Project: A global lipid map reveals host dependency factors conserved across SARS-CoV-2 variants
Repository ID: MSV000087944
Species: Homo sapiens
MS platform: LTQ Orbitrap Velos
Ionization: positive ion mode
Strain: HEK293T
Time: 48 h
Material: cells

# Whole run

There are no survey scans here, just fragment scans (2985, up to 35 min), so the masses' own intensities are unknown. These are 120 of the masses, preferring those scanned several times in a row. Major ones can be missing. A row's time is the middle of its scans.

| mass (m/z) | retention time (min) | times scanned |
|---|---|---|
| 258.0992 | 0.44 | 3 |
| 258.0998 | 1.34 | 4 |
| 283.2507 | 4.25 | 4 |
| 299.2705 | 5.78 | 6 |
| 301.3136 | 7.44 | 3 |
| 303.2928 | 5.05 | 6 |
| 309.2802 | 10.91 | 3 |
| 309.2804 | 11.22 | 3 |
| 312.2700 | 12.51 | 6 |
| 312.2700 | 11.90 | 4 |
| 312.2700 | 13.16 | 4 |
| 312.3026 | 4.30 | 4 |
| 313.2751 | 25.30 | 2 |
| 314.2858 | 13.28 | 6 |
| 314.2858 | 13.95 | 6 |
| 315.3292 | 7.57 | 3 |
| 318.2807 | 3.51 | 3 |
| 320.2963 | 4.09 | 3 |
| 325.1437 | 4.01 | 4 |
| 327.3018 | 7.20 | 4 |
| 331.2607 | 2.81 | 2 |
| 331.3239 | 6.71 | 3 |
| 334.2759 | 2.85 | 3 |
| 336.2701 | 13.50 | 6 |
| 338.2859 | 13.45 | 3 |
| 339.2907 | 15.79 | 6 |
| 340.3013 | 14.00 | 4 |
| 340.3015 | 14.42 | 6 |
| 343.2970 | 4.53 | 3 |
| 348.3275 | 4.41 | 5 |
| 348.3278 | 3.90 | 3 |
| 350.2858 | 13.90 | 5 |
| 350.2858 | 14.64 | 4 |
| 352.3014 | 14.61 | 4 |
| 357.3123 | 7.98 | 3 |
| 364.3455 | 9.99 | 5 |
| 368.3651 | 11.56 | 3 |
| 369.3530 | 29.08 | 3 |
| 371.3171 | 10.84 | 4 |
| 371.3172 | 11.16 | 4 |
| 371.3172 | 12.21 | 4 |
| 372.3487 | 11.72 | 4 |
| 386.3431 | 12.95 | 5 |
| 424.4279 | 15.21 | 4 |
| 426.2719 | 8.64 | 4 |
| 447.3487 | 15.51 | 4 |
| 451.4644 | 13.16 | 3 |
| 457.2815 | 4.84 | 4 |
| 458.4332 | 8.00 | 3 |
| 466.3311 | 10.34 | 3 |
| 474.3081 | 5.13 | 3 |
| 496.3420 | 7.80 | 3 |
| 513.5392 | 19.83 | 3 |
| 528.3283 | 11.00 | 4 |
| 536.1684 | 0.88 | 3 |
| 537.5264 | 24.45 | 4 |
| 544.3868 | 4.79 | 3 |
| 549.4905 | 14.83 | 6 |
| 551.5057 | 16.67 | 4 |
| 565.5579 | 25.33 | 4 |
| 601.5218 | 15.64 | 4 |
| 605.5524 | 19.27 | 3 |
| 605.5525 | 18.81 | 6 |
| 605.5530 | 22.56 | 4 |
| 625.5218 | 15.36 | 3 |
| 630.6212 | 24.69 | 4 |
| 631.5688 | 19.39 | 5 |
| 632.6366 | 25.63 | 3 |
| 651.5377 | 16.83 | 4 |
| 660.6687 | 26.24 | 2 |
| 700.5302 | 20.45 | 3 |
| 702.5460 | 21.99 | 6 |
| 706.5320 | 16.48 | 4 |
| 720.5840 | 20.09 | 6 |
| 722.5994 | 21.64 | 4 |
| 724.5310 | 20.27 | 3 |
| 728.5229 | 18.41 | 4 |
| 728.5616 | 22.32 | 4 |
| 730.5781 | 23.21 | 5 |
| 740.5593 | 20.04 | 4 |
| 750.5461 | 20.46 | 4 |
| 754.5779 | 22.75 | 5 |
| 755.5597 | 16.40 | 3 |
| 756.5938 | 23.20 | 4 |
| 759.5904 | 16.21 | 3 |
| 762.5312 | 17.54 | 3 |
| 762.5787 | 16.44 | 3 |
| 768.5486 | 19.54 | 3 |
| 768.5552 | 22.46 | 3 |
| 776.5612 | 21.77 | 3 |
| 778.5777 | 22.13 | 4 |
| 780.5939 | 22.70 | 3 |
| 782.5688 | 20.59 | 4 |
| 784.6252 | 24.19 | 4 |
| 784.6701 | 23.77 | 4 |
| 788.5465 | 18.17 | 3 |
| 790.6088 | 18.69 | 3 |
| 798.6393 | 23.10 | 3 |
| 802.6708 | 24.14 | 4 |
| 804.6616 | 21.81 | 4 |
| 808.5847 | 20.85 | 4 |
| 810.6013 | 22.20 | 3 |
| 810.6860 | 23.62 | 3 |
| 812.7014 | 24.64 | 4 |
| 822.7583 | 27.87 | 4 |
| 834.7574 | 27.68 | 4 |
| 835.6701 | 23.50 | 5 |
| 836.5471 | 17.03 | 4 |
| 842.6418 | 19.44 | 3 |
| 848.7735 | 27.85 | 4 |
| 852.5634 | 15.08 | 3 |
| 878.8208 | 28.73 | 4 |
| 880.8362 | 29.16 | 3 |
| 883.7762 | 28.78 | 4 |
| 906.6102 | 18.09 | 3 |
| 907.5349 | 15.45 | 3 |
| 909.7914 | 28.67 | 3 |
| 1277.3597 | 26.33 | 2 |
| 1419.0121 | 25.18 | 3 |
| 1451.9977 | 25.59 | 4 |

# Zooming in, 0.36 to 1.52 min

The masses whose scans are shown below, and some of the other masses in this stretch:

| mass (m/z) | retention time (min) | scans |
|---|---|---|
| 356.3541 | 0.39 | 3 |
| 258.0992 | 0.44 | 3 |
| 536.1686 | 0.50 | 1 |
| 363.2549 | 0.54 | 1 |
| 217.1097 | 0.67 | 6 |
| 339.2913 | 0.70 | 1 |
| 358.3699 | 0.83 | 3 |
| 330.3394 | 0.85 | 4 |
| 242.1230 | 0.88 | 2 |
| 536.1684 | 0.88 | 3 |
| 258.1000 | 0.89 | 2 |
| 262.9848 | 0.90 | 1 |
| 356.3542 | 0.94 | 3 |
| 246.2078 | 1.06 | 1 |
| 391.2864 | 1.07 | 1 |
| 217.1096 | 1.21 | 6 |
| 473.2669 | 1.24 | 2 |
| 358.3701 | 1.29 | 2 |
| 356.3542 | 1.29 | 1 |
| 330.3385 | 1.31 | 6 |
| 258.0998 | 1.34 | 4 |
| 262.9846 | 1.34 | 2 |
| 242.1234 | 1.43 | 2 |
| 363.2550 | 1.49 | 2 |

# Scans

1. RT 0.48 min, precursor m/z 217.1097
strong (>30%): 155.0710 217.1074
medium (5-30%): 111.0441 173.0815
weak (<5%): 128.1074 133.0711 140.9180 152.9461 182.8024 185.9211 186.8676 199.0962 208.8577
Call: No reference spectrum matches. No formula scored well. Low-mass fragments fit 173.0815 C8H13O4+, 155.0710 C8H11O3+, 128.1074 C7H14NO+.

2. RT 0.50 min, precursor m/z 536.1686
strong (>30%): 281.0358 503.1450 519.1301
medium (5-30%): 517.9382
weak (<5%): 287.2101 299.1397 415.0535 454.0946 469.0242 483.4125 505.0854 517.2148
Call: Reads as siloxane background ion. A better scan would help confirm this. Estimated probability 0.93.

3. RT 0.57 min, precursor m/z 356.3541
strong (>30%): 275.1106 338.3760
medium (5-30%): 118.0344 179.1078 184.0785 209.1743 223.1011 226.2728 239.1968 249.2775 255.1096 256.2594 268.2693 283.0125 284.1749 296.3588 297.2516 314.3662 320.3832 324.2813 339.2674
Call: Tentative composition C22H46NO2+. Much of the strong signal is not assigned to this ion.

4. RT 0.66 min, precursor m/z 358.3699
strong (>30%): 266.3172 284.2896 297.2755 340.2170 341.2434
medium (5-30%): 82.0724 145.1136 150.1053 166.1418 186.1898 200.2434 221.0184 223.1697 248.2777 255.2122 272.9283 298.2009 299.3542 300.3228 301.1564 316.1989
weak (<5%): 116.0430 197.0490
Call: Tentative composition C22H48NO2+. A better scan would help confirm this. Much of the strong signal is not assigned to this ion.

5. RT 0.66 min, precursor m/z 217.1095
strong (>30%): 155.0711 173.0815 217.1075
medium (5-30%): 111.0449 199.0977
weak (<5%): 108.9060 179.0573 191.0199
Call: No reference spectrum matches. No formula scored well. Low-mass fragments fit 173.0815 C8H13O4+, 155.0711 C8H11O3+, 111.0449 C6H7O2+.

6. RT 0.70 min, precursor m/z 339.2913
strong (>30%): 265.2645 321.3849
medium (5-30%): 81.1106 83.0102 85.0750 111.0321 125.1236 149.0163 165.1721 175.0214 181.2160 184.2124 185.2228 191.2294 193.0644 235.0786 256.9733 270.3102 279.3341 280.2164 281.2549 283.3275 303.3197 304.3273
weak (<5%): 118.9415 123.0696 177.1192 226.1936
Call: Composition C21H39O3+; not identified further. A better scan would help confirm this. Much of the strong signal is not assigned to this ion.

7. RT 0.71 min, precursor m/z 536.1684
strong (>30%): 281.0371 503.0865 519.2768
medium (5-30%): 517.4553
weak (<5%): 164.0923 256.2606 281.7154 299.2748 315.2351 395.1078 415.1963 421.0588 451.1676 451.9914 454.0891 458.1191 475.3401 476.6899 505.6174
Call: Reads as siloxane background ion. A better scan would help confirm this. Estimated probability 0.93.

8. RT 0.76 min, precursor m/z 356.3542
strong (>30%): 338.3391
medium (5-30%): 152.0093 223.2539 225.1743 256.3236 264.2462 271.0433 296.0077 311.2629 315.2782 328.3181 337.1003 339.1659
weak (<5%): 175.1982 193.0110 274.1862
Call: Tentative composition C22H46NO2+. A better scan would help confirm this.

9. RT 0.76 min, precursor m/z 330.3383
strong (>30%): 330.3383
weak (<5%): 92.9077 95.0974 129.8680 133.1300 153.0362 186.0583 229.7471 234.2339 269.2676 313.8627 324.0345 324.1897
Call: Tentative composition C20H44NO2+. A better scan would help confirm this.

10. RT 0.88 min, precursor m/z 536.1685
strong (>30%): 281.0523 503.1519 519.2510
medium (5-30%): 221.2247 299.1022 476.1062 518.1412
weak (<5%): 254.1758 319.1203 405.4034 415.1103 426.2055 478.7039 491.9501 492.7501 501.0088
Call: Reads as siloxane background ion. A better scan would help confirm this. Estimated probability 0.92.

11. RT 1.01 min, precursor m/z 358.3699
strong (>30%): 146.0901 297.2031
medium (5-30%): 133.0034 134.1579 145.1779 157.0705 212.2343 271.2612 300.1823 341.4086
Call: Tentative composition C22H48NO2+. Much of the strong signal is not assigned to this ion.

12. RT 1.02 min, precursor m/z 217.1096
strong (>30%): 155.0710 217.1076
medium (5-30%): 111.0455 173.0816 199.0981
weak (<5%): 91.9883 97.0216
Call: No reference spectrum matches. No formula scored well. Losses from the precursor: H2O to 199.0981. Low-mass fragments fit 173.0816 C8H13O4+, 155.0710 C8H11O3+.

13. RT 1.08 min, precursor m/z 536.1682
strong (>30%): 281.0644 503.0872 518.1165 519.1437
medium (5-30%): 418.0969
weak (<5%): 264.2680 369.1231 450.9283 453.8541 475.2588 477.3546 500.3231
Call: Reads as siloxane background ion. A better scan would help confirm this. Estimated probability 0.93.

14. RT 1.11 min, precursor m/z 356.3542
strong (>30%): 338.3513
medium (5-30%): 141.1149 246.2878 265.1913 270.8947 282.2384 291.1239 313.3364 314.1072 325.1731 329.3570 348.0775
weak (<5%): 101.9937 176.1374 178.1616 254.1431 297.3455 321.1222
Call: Tentative composition C22H46NO2+. Much of the strong signal is not assigned to this ion.

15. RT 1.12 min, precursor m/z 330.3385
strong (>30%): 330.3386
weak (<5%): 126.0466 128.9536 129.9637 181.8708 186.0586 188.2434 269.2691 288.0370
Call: Tentative composition C20H44NO2+. A better scan would help confirm this.

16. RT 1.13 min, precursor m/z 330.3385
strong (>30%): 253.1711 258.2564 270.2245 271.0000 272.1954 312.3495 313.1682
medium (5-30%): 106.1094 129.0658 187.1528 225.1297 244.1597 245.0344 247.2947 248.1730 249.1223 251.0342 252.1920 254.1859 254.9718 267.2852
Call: Tentative composition C20H44NO2+. A better scan would help confirm this. Much of the strong signal is not assigned to this ion.

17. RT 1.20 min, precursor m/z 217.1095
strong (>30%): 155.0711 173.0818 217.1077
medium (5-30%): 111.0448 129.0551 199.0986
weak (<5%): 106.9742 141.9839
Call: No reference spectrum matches. No formula scored well. Losses from the precursor: H2O to 199.0986. Low-mass fragments fit 173.0818 C8H13O4+, 155.0711 C8H11O3+, 129.0551 C6H9O3+, 111.0448 C6H7O2+.

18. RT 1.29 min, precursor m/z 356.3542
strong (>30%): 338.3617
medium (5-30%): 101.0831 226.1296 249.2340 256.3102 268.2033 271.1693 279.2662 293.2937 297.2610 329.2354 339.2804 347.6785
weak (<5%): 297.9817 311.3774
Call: Tentative composition C22H46NO2+. A better scan would help confirm this. Much of the strong signal is not assigned to this ion.

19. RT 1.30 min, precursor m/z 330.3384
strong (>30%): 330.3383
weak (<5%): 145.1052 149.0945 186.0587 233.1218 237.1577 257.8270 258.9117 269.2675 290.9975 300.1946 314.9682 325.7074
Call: Tentative composition C20H44NO2+. A better scan would help confirm this.

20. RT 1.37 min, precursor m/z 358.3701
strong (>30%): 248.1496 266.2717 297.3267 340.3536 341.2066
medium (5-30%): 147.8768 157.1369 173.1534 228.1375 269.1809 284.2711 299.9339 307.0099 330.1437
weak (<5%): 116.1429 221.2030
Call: Tentative composition C22H48NO2+. A better scan would help confirm this. Much of the strong signal is not assigned to this ion.

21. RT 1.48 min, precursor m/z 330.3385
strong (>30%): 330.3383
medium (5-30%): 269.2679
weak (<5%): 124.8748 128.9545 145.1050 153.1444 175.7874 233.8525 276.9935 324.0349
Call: Composition C20H44NO2+; not identified further. A better scan would help confirm this.

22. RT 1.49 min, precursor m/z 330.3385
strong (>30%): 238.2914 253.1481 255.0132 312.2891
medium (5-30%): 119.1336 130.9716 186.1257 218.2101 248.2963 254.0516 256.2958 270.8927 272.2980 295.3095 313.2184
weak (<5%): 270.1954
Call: Tentative composition C20H44NO2+. A better scan would help confirm this. Much of the strong signal is not assigned to this ion.

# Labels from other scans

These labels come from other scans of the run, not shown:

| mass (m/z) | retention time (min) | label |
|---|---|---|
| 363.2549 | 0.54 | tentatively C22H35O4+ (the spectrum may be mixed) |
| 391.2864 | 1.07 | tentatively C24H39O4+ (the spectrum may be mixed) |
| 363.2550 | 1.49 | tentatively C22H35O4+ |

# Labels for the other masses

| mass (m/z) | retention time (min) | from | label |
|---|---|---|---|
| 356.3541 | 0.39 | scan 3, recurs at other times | tentatively C22H46NO2+ (the spectrum may be mixed) (perhaps background, or a peak's tail) |
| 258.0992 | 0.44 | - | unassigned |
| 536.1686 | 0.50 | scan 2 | probably a siloxane background ion |
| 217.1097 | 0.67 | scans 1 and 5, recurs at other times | unassigned (perhaps background, or a peak's tail) |
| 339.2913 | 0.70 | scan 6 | probably C21H39O3+ (the spectrum may be mixed) |
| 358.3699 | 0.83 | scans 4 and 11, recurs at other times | tentatively C22H48NO2+ (the spectrum may be mixed) (perhaps background, or a peak's tail) |
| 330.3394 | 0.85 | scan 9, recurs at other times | tentatively C20H44NO2+ (perhaps background, or a peak's tail) |
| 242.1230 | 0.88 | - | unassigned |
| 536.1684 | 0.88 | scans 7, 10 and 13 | probably a siloxane background ion |
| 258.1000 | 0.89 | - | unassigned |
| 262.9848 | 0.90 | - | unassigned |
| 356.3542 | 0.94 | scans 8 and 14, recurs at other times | tentatively C22H46NO2+ (perhaps background, or a peak's tail) |
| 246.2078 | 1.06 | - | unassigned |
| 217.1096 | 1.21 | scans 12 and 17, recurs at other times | unassigned (perhaps background, or a peak's tail) |
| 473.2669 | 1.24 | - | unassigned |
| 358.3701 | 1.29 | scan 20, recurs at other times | tentatively C22H48NO2+ (the spectrum may be mixed) (perhaps background, or a peak's tail) |
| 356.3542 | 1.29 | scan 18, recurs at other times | tentatively C22H46NO2+ (the spectrum may be mixed) (perhaps background, or a peak's tail) |
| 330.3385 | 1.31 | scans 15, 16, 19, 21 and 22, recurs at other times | tentatively C20H44NO2+ (perhaps background, or a peak's tail) |
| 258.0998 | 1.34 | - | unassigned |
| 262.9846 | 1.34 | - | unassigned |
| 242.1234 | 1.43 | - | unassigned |